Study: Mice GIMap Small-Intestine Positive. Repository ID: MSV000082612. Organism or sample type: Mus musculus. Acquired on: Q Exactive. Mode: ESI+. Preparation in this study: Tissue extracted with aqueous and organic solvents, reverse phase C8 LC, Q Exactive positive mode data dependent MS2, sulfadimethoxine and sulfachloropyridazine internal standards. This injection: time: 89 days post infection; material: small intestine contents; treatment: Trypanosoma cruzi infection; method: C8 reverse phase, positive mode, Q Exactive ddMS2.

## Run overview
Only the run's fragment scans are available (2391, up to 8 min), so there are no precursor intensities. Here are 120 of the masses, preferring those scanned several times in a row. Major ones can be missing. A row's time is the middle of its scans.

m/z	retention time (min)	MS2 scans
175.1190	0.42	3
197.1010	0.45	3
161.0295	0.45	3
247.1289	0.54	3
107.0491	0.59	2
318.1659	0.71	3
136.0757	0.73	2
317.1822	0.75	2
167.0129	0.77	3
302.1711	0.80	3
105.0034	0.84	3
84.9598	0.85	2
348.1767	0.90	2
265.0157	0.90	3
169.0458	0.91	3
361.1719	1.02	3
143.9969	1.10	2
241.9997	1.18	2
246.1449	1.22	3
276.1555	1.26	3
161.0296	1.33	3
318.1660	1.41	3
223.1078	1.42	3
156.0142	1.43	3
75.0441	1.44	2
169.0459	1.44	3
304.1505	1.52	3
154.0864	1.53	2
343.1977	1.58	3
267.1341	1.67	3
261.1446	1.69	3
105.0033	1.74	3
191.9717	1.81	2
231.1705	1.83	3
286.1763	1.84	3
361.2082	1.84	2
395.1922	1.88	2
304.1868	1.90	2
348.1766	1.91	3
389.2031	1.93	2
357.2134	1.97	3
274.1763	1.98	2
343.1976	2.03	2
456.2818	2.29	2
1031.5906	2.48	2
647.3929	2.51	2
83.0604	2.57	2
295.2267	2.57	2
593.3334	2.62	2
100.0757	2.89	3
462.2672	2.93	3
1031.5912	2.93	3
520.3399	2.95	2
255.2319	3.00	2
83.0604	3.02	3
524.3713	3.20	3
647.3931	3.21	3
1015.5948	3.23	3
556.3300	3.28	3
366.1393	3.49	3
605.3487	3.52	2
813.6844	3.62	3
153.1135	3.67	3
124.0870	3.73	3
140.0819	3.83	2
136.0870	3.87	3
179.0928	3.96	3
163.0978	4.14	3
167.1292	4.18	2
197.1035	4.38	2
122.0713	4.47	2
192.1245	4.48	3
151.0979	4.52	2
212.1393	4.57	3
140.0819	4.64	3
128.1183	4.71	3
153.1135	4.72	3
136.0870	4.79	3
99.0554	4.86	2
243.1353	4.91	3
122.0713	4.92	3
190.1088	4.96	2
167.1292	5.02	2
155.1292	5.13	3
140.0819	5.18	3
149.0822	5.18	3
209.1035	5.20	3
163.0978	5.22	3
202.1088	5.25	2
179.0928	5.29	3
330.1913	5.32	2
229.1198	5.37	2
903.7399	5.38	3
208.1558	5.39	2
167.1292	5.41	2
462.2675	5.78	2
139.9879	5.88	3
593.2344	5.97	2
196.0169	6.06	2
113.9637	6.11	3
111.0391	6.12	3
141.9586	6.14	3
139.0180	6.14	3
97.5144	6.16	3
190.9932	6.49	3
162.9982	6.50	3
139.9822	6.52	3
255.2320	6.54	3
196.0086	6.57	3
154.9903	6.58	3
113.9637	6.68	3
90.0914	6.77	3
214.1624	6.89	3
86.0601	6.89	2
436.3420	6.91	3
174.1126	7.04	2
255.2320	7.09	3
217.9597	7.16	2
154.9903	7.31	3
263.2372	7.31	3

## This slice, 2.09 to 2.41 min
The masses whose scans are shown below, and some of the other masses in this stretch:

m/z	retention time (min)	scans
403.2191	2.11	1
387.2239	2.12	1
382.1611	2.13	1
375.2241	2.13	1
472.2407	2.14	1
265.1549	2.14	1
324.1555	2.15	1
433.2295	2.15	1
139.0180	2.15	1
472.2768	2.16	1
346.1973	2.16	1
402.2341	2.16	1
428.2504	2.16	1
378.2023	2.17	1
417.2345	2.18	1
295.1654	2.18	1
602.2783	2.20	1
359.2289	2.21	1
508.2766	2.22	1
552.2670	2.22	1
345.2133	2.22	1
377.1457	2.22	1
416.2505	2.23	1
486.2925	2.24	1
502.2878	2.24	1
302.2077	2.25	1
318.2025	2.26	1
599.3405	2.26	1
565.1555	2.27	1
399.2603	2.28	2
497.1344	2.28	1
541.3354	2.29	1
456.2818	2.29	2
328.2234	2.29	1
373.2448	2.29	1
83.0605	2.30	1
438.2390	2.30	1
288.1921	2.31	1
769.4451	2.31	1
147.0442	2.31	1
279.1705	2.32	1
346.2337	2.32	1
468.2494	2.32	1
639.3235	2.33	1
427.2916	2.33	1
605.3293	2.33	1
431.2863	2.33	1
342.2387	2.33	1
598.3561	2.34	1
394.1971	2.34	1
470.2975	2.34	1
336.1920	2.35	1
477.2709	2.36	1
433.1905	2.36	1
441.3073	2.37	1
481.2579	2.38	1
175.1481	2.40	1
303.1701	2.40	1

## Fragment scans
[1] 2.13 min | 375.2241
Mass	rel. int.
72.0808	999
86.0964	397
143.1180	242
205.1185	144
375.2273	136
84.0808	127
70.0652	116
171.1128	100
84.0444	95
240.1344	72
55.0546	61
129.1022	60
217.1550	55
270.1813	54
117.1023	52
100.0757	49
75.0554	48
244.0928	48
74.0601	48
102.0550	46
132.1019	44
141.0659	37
Ion formula C16H31N4O6+; adduct and structure open. Confidence 0.90.
Peak formulas, by exact mass: 55.0546 C4H7+; 70.0652 C4H8N+; 72.0808 C4H10N+; 74.0601 C3H8NO+; 75.0554 C2H7N2O+; 84.0444 C4H6NO+; 84.0808 C5H10N+; 86.0964 C5H12N+; 100.0757 C5H10NO+; 102.0550 C4H8NO2+; 117.1023 C5H13N2O+; 129.1022 C6H13N2O+; 132.1019 C6H14NO2+; 143.1180 C7H15N2O+; 171.1128 C8H15N2O2+; 205.1185 C8H17N2O4+ (C8H14N2O2 lost); 217.1550 C10H21N2O3+ (C6H10N2O3 lost); 240.1344 C11H18N3O3+ (C5H13NO3 lost); 244.0928 C9H14N3O5+ (C7H17NO lost); 270.1813 C13H24N3O3+ (C3H7NO3 lost); 375.2273 precursor

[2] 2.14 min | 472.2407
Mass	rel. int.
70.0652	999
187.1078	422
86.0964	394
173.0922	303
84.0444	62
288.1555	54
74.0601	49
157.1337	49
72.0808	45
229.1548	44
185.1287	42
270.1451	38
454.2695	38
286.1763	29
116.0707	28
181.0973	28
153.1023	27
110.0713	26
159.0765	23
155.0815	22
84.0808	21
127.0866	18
Likely formula C20H33N5O8 ([M+H]+, ion C20H34N5O8+). Confidence 0.89. Class: Polypeptides.
Peak formulas, by exact mass: 70.0652 C4H8N+; 72.0808 C4H10N+; 74.0601 C3H8NO+; 84.0444 C4H6NO+; 86.0964 C5H12N+; 157.1337 C8H17N2O+; 173.0922 C7H13N2O3+; 185.1287 C9H17N2O2+; 187.1078 C8H15N2O3+; 229.1548 C11H21N2O3+; 288.1555 C12H22N3O5+ (C8H12N2O3 lost)

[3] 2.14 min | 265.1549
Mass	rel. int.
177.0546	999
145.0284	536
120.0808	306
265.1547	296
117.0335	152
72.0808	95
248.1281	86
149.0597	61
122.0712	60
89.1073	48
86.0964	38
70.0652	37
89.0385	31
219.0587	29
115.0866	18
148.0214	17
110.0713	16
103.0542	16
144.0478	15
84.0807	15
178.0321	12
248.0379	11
C14H20N2O3, [M+H]+: Feruloylputrescine or an isomer (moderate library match). COc1cc(C=CC(=O)NCCCCN)ccc1O. (Cinnamic acids and derivatives).
Peak formulas, by exact mass: 72.0808 C4H10N+ (C10H11NO3 lost); 89.0385 C7H5+ (C7H16N2O3 lost); 89.1073 C4H13N2+ (C10H8O3 lost); 103.0542 C8H7+ (C6H14N2O3 lost); 115.0866 C5H11N2O+ (C9H10O2 lost); 117.0335 C8H5O+ (C6H16N2O2 lost); 145.0284 C9H5O2+; 149.0597 C9H9O2+ (C5H12N2O lost); 177.0546 C10H9O3+ (C4H12N2 lost); 248.1281 C14H18NO3+ (NH3 lost); 265.1547 precursor

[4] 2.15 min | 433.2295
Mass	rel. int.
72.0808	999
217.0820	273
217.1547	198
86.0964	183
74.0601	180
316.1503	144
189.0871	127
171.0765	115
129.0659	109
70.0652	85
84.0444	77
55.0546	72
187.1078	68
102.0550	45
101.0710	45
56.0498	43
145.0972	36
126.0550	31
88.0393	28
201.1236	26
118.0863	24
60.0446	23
Likely formula C18H32N4O8 ([M+H]+, ion C18H33N4O8+). Confidence 0.97. Class: Polypeptides.
Ranked candidates for C18H32N4O8 [M+H]+: CC(C)C(NC(=O)C(NC(=O)C(CC(=O)O)NC(=O)C(N)C(C)O)C(C)C)C(=O)O (in silico), p=0.12; other, p=0.88
Peak formulas, by exact mass: 55.0546 C4H7+; 56.0498 C3H6N+; 70.0652 C4H8N+; 72.0808 C4H10N+; 74.0601 C3H8NO+; 84.0444 C4H6NO+; 86.0964 C5H12N+; 101.0710 C4H9N2O+; 102.0550 C4H8NO2+; 129.0659 C5H9N2O2+; 171.0765 C7H11N2O3+; 187.1078 C8H15N2O3+; 189.0871 C7H13N2O4+; 217.0820 C8H13N2O5+; 217.1547 C10H21N2O3+; 316.1503 C13H22N3O6+ (C5H11NO2 lost)

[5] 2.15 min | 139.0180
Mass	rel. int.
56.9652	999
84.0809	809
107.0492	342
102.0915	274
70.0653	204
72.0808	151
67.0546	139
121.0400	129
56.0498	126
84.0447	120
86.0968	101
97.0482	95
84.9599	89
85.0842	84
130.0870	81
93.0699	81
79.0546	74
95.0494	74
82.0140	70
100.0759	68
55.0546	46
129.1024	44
Likely inorganic or metal-containing ion. A better scan would help confirm this. Confidence 0.78.

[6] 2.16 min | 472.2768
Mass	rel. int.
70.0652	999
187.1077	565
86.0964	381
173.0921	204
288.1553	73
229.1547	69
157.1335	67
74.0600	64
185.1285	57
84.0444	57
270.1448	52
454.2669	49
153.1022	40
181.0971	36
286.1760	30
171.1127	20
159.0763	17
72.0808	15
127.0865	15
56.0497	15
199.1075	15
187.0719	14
Likely formula C21H37N5O7 ([M+H]+, ion C21H38N5O7+). Confidence 0.98. Class: Polypeptides.
Peak formulas, by exact mass: 70.0652 C4H8N+; 74.0600 C3H8NO+; 84.0444 C4H6NO+; 86.0964 C5H12N+; 157.1335 C8H17N2O+; 173.0921 C7H13N2O3+; 185.1285 C9H17N2O2+; 187.1077 C8H15N2O3+; 229.1547 C11H21N2O3+; 270.1448 C12H20N3O4+; 288.1553 C12H22N3O5+ (C9H16N2O2 lost); 454.2669 C21H36N5O6+ (H2O lost)

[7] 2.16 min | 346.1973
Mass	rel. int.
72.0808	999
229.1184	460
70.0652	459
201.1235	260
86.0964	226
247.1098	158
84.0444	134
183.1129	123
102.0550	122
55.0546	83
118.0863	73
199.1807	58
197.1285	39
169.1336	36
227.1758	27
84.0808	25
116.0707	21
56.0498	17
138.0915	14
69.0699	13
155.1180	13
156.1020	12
Likely formula C15H27N3O6 ([M+H]+, ion C15H28N3O6+). Confidence 0.97.
Ranked candidates for C15H27N3O6 [M+H]+: Val-Glu-Val, CC(C)C(N)C(=O)NC(CCC(=O)O)C(=O)NC(C(=O)O)C(C)C, p=0.28; Glu-Val-Val, CC(C)C(NC(=O)C(NC(=O)C(N)CCC(=O)O)C(C)C)C(=O)O, p=0.10; other, p=0.62
Peak formulas, by exact mass: 55.0546 C4H7+; 70.0652 C4H8N+; 72.0808 C4H10N+; 84.0444 C4H6NO+; 86.0964 C5H12N+; 102.0550 C4H8NO2+; 118.0863 C5H12NO2+; 183.1129 C9H15N2O2+ (C6H13NO4 lost); 199.1807 C11H23N2O+ (C4H5NO5 lost); 201.1235 C9H17N2O3+ (C6H11NO3 lost); 229.1184 C10H17N2O4+ (C5H11NO2 lost)

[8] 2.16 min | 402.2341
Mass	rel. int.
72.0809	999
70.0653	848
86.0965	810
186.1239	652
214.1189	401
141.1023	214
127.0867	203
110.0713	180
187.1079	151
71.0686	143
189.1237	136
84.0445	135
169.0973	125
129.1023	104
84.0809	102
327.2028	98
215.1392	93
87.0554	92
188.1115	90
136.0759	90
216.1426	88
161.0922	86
Likely formula C17H31N5O6 ([M+H]+, ion C17H32N5O6+). Confidence 0.98. Class: Polypeptides.
Peak formulas, by exact mass: 70.0653 C4H8N+; 72.0809 C4H10N+; 84.0445 C4H6NO+; 84.0809 C5H10N+; 86.0965 C5H12N+; 87.0554 C3H7N2O+; 110.0713 C5H8N3+; 127.0867 C6H11N2O+; 129.1023 C6H13N2O+; 136.0759 C8H10NO+; 141.1023 C7H13N2O+; 161.0922 C6H13N2O3+; 169.0973 C8H13N2O2+; 186.1239 C8H16N3O2+; 187.1079 C8H15N2O3+; 189.1237 C8H17N2O3+; 214.1189 C9H16N3O3+ (C8H16N2O3 lost); 215.1392 C10H19N2O3+ (C7H13N3O3 lost); 327.2028 C15H27N4O4+ (C2H5NO2 lost)

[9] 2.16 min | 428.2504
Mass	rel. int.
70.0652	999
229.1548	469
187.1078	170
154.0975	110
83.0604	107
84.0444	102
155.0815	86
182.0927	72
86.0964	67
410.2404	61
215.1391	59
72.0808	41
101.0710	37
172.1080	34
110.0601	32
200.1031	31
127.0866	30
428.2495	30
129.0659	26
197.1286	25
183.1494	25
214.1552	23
Likely formula C19H33N5O6 ([M+H]+, ion C19H34N5O6+). Confidence 0.99. Class: Polypeptides.
Peak formulas, by exact mass: 70.0652 C4H8N+; 72.0808 C4H10N+; 83.0604 C4H7N2+; 84.0444 C4H6NO+; 86.0964 C5H12N+; 154.0975 C7H12N3O+; 155.0815 C7H11N2O2+; 182.0927 C8H12N3O2+; 187.1078 C8H15N2O3+; 215.1391 C10H19N2O3+; 229.1548 C11H21N2O3+ (C8H13N3O3 lost); 410.2404 C19H32N5O5+ (H2O lost); 428.2495 precursor

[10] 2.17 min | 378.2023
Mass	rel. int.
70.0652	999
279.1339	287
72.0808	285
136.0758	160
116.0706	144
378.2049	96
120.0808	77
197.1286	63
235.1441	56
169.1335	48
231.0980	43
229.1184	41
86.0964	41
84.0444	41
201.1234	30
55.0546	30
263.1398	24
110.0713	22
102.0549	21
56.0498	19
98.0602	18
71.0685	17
Likely formula C19H27N3O5 ([M+H]+, ion C19H28N3O5+). Confidence 0.93. Class: Carboxylic acids and derivatives. A better scan would help confirm this.
Ranked candidates for C19H27N3O5 [M+H]+: Val-Tyr-Pro, CC(C)C(N)C(=O)NC(Cc1ccc(O)cc1)C(=O)N1CCCC1C(=O)O, p=0.25; Tyr-Val-Pro, CC(C)C(NC(=O)C(N)Cc1ccc(O)cc1)C(=O)N1CCCC1C(=O)O, p=0.18; other, p=0.57
Peak formulas, by exact mass: 70.0652 C4H8N+; 72.0808 C4H10N+; 84.0444 C4H6NO+; 86.0964 C5H12N+; 116.0706 C5H10NO2+; 120.0808 C8H10N+; 136.0758 C8H10NO+; 169.1335 C9H17N2O+; 197.1286 C10H17N2O2+ (C9H11NO3 lost); 229.1184 C10H17N2O4+ (C9H11NO lost); 231.0980 C9H15N2O5+ (C10H13N lost); 235.1441 C13H19N2O2+ (C6H9NO3 lost); 279.1339 C14H19N2O4+ (C5H9NO lost); 378.2049 precursor

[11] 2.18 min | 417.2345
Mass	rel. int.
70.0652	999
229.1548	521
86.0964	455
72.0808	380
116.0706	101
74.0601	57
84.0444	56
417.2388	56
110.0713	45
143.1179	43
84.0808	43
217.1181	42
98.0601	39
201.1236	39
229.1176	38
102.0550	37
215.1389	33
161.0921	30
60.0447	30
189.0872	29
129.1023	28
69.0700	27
Likely formula C18H32N4O7 ([M+H]+, ion C18H33N4O7+). Confidence 0.98.
Peak formulas, by exact mass: 70.0652 C4H8N+; 72.0808 C4H10N+; 74.0601 C3H8NO+; 84.0444 C4H6NO+; 84.0808 C5H10N+; 86.0964 C5H12N+; 110.0713 C5H8N3+; 116.0706 C5H10NO2+; 143.1179 C7H15N2O+; 217.1181 C9H17N2O4+; 229.1548 C11H21N2O3+ (C7H12N2O4 lost); 417.2388 precursor

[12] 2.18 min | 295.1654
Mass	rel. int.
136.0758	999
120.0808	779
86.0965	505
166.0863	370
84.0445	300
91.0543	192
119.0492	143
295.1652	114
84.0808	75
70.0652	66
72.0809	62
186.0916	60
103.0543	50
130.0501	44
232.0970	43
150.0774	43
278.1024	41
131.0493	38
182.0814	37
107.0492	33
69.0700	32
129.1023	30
Formula C15H22N2O4, ion [M+H]+. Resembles H-Tyr-Leu-OH (CC(C)CC(NC(=O)C(N)Cc1ccc(O)cc1)C(=O)O) but not peak for peak; possibly an isomer. Belongs to Carboxylic acids and derivatives.
Peak formulas, by exact mass: 70.0652 C4H8N+; 72.0809 C4H10N+; 84.0445 C4H6NO+; 84.0808 C5H10N+; 86.0965 C5H12N+; 91.0543 C7H7+; 119.0492 C8H7O+ (C7H16N2O3 lost); 120.0808 C8H10N+ (C7H13NO4 lost); 129.1023 C6H13N2O+ (C9H10O3 lost); 136.0758 C8H10NO+ (C7H13NO3 lost); 166.0863 C9H12NO2+ (C6H11NO2 lost); 295.1652 precursor

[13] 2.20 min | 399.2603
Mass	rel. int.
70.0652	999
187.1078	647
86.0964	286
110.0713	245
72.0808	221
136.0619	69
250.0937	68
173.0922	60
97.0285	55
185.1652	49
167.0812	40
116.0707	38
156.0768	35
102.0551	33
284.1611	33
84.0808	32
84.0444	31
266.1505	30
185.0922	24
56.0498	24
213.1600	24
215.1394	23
Likely formula C19H34N4O5 ([M+H]+, ion C19H35N4O5+). Confidence 0.95. Class: Polypeptides.
Ranked candidates for C19H34N4O5 [M+H]+: CC(C)CC(N)C(=O)NC(C(=O)N1CCCC1C(=O)NC(C)C(=O)O)C(C)C (in silico), p=0.06; CCC(C)C(N)C(=O)NC(C(=O)N1CCCC1C(=O)NC(C)C(=O)O)C(C)C (in silico), p=0.04; CCC(C)C(NC(=O)C(N)C(C)C)C(=O)N1CCCC1C(=O)NC(C)C(=O)O (in silico), p=0.04; other, p=0.86
Peak formulas, by exact mass: 70.0652 C4H8N+; 72.0808 C4H10N+; 86.0964 C5H12N+; 97.0285 C5H5O2+; 110.0713 C5H8N3+; 173.0922 C7H13N2O3+; 185.1652 C10H21N2O+; 187.1078 C8H15N2O3+

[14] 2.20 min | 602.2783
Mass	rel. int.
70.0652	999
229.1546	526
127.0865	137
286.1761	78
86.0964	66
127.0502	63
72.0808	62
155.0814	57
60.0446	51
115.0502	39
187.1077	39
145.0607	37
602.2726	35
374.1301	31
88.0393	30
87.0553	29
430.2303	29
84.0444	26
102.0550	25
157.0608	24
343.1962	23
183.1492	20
Likely formula C24H39N7O11 ([M+H]+, ion C24H40N7O11+). Confidence 0.96. Class: Polypeptides.
Peak formulas, by exact mass: 60.0446 C2H6NO+; 70.0652 C4H8N+; 72.0808 C4H10N+; 86.0964 C5H12N+; 127.0502 C5H7N2O2+; 127.0865 C6H11N2O+; 155.0814 C7H11N2O2+; 229.1546 C11H21N2O3+; 286.1761 C13H24N3O4+; 602.2726 precursor

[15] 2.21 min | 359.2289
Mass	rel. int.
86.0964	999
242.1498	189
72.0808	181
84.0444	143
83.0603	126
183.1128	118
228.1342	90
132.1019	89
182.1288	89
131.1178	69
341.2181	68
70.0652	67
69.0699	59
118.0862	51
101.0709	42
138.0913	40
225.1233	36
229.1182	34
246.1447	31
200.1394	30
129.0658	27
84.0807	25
Likely formula C16H30N4O5 ([M+H]+, ion C16H31N4O5+). Confidence 0.96. Class: Carboxylic acids and derivatives.
Ranked candidates for C16H30N4O5 [M+H]+: Ile-Gln-Val, CCC(C)C(N)C(=O)NC(CCC(N)=O)C(=O)NC(C(=O)O)C(C)C, p=0.19; Leu-Gln-Val, CC(C)CC(N)C(=O)NC(CCC(N)=O)C(=O)NC(C(=O)O)C(C)C, p=0.11; other, p=0.70
Peak formulas, by exact mass: 69.0699 C5H9+; 70.0652 C4H8N+; 72.0808 C4H10N+; 83.0603 C4H7N2+; 84.0444 C4H6NO+; 86.0964 C5H12N+; 101.0709 C4H9N2O+; 118.0862 C5H12NO2+; 131.1178 C6H15N2O+; 132.1019 C6H14NO2+; 182.1288 C9H16N3O+ (C7H15NO4 lost); 183.1128 C9H15N2O2+ (C7H16N2O3 lost); 228.1342 C10H18N3O3+ (C6H13NO2 lost); 242.1498 C11H20N3O3+ (C5H11NO2 lost); 341.2181 C16H29N4O4+ (H2O lost)

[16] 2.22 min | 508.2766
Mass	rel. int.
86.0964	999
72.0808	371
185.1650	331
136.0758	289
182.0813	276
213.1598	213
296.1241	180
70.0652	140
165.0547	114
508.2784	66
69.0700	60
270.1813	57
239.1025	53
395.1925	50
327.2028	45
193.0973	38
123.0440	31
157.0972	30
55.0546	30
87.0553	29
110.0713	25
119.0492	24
Likely formula C24H37N5O7 ([M+H]+, ion C24H38N5O7+). Confidence 1.00. Class: Polypeptides.
Ranked candidates for C24H37N5O7 [M+H]+: CCC(C)C(N)C(=O)NC(C(=O)NCC(=O)NCC(=O)NC(Cc1ccc(O)cc1)C(=O)O)C(C)C (in silico), p=0.20; other, p=0.80
Peak formulas, by exact mass: 69.0700 C5H9+; 70.0652 C4H8N+; 72.0808 C4H10N+; 86.0964 C5H12N+; 136.0758 C8H10NO+; 165.0547 C9H9O3+; 182.0813 C9H12NO3+; 185.1650 C10H21N2O+; 213.1598 C11H21N2O2+; 239.1025 C11H15N2O4+; 270.1813 C13H24N3O3+; 296.1241 C13H18N3O5+; 327.2028 C15H27N4O4+ (C9H11NO3 lost); 395.1925 C18H27N4O6+ (C6H11NO lost); 508.2784 precursor

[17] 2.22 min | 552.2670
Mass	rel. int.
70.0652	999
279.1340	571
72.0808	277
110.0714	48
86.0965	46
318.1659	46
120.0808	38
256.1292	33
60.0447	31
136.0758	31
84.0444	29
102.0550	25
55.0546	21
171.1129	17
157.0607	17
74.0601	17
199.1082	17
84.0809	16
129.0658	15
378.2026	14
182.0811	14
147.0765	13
Best ion formula, uncertain: C25H38N5O9+. Confidence 0.58.
Peak formulas, by exact mass: 70.0652 C4H8N+; 72.0808 C4H10N+; 86.0965 C5H12N+; 110.0714 C5H8N3+; 279.1340 C14H19N2O4+; 318.1659 C13H24N3O6+

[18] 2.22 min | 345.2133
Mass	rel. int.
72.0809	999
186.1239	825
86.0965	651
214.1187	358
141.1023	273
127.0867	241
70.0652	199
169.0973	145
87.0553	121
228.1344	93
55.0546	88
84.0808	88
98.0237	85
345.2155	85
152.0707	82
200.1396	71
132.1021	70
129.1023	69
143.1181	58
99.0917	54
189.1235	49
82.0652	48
Likely formula C15H28N4O5 ([M+H]+, ion C15H29N4O5+). Confidence 1.00.
Ranked candidates for C15H28N4O5 [M+H]+: Asn-Val-Ile, CCC(C)C(NC(=O)C(NC(=O)C(N)CC(N)=O)C(C)C)C(=O)O, p=0.11; Asn-Val-Leu, CC(C)CC(NC(=O)C(NC(=O)C(N)CC(N)=O)C(C)C)C(=O)O, p=0.05; other, p=0.84
Peak formulas, by exact mass: 55.0546 C4H7+; 70.0652 C4H8N+; 72.0809 C4H10N+; 82.0652 C5H8N+; 84.0808 C5H10N+; 86.0965 C5H12N+; 87.0553 C3H7N2O+; 98.0237 C4H4NO2+; 99.0917 C5H11N2+; 127.0867 C6H11N2O+; 129.1023 C6H13N2O+; 132.1021 C6H14NO2+; 141.1023 C7H13N2O+; 143.1181 C7H15N2O+; 152.0707 C8H10NO2+ (C7H19N3O3 lost); 169.0973 C8H13N2O2+ (C7H16N2O3 lost); 186.1239 C8H16N3O2+ (C7H13NO3 lost); 189.1235 C8H17N2O3+ (C7H12N2O2 lost); 200.1396 C9H18N3O2+ (C6H11NO3 lost); 214.1187 C9H16N3O3+ (C6H13NO2 lost); 228.1344 C10H18N3O3+ (C5H11NO2 lost); 345.2155 precursor

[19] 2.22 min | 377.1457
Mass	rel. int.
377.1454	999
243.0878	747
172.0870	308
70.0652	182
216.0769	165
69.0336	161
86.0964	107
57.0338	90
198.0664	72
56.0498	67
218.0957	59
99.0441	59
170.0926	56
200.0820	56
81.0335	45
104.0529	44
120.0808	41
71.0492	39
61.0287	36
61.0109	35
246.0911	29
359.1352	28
Formula C17H20N4O6, ion [M+H]+. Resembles Riboflavin (Cc1cc2nc3c(=O)[nH]c(=O)nc-3n(CC(O)C(O)C(O)CO)c2cc1C) but not peak for peak; possibly an isomer. Compound class: Pteridines and derivatives.
Peak formulas, by exact mass: 57.0338 C3H5O+; 61.0287 C2H5O2+; 69.0336 C4H5O+; 71.0492 C4H7O+; 81.0335 C5H5O+; 99.0441 C5H7O2+; 172.0870 C10H10N3+; 198.0664 C11H8N3O+ (C6H13NO5 lost); 200.0820 C11H10N3O+ (C6H11NO5 lost); 216.0769 C11H10N3O2+ (C6H11NO4 lost); 243.0878 C12H11N4O2+ (C5H10O4 lost); 359.1352 C17H19N4O5+ (H2O lost); 377.1454 precursor

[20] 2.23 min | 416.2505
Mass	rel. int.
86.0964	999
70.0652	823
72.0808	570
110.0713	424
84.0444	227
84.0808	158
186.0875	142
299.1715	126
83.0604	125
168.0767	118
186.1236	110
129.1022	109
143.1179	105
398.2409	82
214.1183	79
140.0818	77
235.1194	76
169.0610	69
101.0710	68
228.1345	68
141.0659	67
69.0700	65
Likely formula C18H33N5O6 ([M+H]+, ion C18H34N5O6+). Confidence 0.93.
Peak formulas, by exact mass: 69.0700 C5H9+; 70.0652 C4H8N+; 72.0808 C4H10N+; 83.0604 C4H7N2+; 84.0444 C4H6NO+; 84.0808 C5H10N+; 86.0964 C5H12N+; 101.0710 C4H9N2O+; 110.0713 C5H8N3+; 129.1022 C6H13N2O+; 140.0818 C6H10N3O+; 141.0659 C6H9N2O2+; 143.1179 C7H15N2O+; 168.0767 C7H10N3O2+; 169.0610 C7H9N2O3+; 186.0875 C7H12N3O3+; 186.1236 C8H16N3O2+; 214.1183 C9H16N3O3+; 228.1345 C10H18N3O3+ (C8H16N2O3 lost); 299.1715 C13H23N4O4+ (C5H11NO2 lost); 398.2409 C18H32N5O5+ (H2O lost)

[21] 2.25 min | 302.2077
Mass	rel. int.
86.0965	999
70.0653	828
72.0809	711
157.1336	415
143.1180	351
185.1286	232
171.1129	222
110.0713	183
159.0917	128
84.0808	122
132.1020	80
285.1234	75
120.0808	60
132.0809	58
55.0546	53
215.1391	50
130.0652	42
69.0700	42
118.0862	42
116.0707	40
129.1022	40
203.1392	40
Likely formula C14H27N3O4 ([M+H]+, ion C14H28N3O4+). Confidence 0.99.
Ranked candidates for C14H27N3O4 [M+H]+: Ala-Ile-Val, CCC(C)C(NC(=O)C(C)N)C(=O)NC(C(=O)O)C(C)C, p=0.08; Ala-Val-Ile, CCC(C)C(NC(=O)C(NC(=O)C(C)N)C(C)C)C(=O)O, p=0.07; other, p=0.85
Peak formulas, by exact mass: 55.0546 C4H7+; 69.0700 C5H9+; 70.0653 C4H8N+; 72.0809 C4H10N+; 84.0808 C5H10N+; 86.0965 C5H12N+; 110.0713 C5H8N3+ (C9H20O4 lost); 116.0707 C5H10NO2+ (C9H18N2O2 lost); 118.0862 C5H12NO2+ (C9H16N2O2 lost); 120.0808 C8H10N+; 129.1022 C6H13N2O+ (C8H15NO3 lost); 130.0652 C9H8N+; 132.0809 C9H10N+; 132.1020 C6H14NO2+ (C8H14N2O2 lost); 143.1180 C7H15N2O+ (C7H13NO3 lost); 157.1336 C8H17N2O+ (C6H11NO3 lost); 159.0917 C10H11N2+; 171.1129 C8H15N2O2+ (C6H13NO2 lost); 185.1286 C9H17N2O2+ (C5H11NO2 lost); 215.1391 C10H19N2O3+ (C4H9NO lost)

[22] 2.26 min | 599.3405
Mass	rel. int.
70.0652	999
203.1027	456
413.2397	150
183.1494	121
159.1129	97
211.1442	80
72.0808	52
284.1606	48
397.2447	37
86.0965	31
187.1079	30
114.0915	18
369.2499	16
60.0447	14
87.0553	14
Likely formula C27H46N6O9 ([M+H]+, ion C27H47N6O9+). Confidence 0.92. Class: Polypeptides. A better scan would help confirm this.
Peak formulas, by exact mass: 70.0652 C4H8N+; 72.0808 C4H10N+; 159.1129 C7H15N2O2+; 183.1494 C10H19N2O+; 203.1027 C8H15N2O4+; 211.1442 C11H19N2O2+; 284.1606 C13H22N3O4+; 413.2397 C19H33N4O6+ (C8H14N2O3 lost)

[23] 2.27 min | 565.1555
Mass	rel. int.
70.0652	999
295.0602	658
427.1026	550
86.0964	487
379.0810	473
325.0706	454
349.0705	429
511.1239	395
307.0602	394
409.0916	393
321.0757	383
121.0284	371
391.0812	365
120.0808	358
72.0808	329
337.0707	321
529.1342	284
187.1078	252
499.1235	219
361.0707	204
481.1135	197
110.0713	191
Neutral losses: 2 H2O to 529.1342, 3 H2O to 511.1239. By mass alone: 120.0808 C8H10N+, 110.0713 C5H8N3+, 86.0964 C5H12N+, 72.0808 C4H10N+, 70.0652 C4H8N+.

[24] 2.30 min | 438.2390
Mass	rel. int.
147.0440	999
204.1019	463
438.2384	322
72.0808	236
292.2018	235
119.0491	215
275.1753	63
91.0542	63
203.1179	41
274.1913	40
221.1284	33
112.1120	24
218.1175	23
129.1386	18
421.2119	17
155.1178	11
Level 3: C25H31N3O4 | [M+H]+ | Dicoumaroyl Spermidine or isomer | O=C(C=Cc1ccc(O)cc1)NCCCCNCCCNC(=O)C=Cc1ccc(O)cc1. (Benzenoids > Benzene and substituted derivatives).
Peak formulas, by exact mass: 72.0808 C4H10N+; 119.0491 C8H7O+; 129.1386 C7H17N2+; 147.0440 C9H7O2+; 203.1179 C12H15N2O+; 204.1019 C12H14NO2+; 221.1284 C12H17N2O2+; 274.1913 C16H24N3O+ (C9H8O3 lost); 275.1753 C16H23N2O2+ (C9H9NO2 lost); 292.2018 C16H26N3O2+ (C9H6O2 lost); 421.2119 C25H29N2O4+ (NH3 lost); 438.2384 precursor

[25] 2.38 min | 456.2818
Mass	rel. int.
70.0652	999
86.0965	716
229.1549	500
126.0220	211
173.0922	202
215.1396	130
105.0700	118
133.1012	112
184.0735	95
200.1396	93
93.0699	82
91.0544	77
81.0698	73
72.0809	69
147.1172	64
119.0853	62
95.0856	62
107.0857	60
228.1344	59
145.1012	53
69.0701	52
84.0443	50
Likely formula C21H37N5O6 ([M+H]+, ion C21H38N5O6+). Confidence 0.80.
Peak formulas, by exact mass: 69.0701 C5H9+; 70.0652 C4H8N+; 72.0809 C4H10N+; 81.0698 C6H9+; 84.0443 C4H6NO+; 86.0965 C5H12N+; 91.0544 C7H7+; 93.0699 C7H9+; 95.0856 C7H11+; 105.0700 C8H9+; 107.0857 C8H11+; 119.0853 C9H11+; 133.1012 C10H13+; 145.1012 C11H13+; 147.1172 C11H15+; 173.0922 C7H13N2O3+; 200.1396 C9H18N3O2+; 215.1396 C10H19N2O3+; 228.1344 C10H18N3O3+; 229.1549 C11H21N2O3+

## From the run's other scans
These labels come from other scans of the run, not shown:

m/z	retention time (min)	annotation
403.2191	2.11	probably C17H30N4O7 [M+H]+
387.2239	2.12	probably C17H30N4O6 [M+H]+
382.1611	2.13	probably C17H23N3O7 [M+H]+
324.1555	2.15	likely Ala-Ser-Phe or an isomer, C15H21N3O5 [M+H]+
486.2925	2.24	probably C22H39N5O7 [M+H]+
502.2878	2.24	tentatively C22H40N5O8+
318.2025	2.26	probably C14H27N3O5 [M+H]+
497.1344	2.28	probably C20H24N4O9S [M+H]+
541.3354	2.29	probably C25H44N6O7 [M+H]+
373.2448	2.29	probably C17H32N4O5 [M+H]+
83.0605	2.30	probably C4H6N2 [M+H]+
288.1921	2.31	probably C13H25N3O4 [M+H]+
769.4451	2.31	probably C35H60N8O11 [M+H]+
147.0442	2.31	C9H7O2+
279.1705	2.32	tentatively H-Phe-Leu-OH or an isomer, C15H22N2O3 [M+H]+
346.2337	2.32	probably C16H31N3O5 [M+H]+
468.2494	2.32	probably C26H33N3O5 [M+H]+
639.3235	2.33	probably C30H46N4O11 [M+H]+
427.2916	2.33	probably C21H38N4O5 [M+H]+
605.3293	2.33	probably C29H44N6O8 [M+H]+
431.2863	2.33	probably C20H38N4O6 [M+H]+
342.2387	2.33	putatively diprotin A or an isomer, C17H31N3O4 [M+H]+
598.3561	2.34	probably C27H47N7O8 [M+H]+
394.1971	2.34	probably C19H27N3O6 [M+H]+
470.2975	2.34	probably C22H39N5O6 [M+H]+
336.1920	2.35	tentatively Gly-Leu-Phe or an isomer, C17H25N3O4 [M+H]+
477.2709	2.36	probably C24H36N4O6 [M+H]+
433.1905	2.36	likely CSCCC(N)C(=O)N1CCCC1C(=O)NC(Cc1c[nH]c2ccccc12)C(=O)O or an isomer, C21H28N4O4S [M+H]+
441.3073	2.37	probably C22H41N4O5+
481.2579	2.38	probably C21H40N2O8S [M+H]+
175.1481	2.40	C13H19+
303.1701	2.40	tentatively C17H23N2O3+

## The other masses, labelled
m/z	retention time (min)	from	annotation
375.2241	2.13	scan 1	C16H31N4O6+
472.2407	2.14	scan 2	probably C20H33N5O8 [M+H]+
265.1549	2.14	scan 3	tentatively Feruloylputrescine or an isomer, C14H20N2O3 [M+H]+
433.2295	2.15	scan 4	probably C18H32N4O8 [M+H]+
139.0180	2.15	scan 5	probably an inorganic or metal-containing ion
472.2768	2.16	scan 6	probably C21H37N5O7 [M+H]+
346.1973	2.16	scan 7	probably C15H27N3O6 [M+H]+
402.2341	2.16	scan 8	probably C17H31N5O6 [M+H]+
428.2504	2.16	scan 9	probably C19H33N5O6 [M+H]+
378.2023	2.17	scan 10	probably C19H27N3O5 [M+H]+
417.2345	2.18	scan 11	probably C18H32N4O7 [M+H]+
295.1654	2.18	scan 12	tentatively H-Tyr-Leu-OH or an isomer, C15H22N2O4 [M+H]+
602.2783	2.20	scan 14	probably C24H39N7O11 [M+H]+
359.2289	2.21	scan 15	probably C16H30N4O5 [M+H]+
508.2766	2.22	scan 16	probably C24H37N5O7 [M+H]+
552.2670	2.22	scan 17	tentatively C25H38N5O9+
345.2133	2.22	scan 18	probably C15H28N4O5 [M+H]+
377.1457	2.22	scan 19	tentatively Riboflavin or an isomer, C17H20N4O6 [M+H]+
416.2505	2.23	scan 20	probably C18H33N5O6 [M+H]+
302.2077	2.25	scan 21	probably C14H27N3O4 [M+H]+
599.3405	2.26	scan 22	probably C27H46N6O9 [M+H]+
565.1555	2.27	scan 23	unknown
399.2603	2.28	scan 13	probably C19H34N4O5 [M+H]+
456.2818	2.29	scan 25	probably C21H37N5O6 [M+H]+
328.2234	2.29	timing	probably [M+H-H2O]+ of the molecule that gives 346.2337 (C16H31N3O5)
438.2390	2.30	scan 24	tentatively Dicoumaroyl Spermidine or an isomer, C25H31N3O4 [M+H]+

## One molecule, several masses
- At 2.32 min, 2 masses probably come from one molecule, C16H31N3O5: 346.2337 [M+H]+ and 328.2234 [M+H-H2O]+.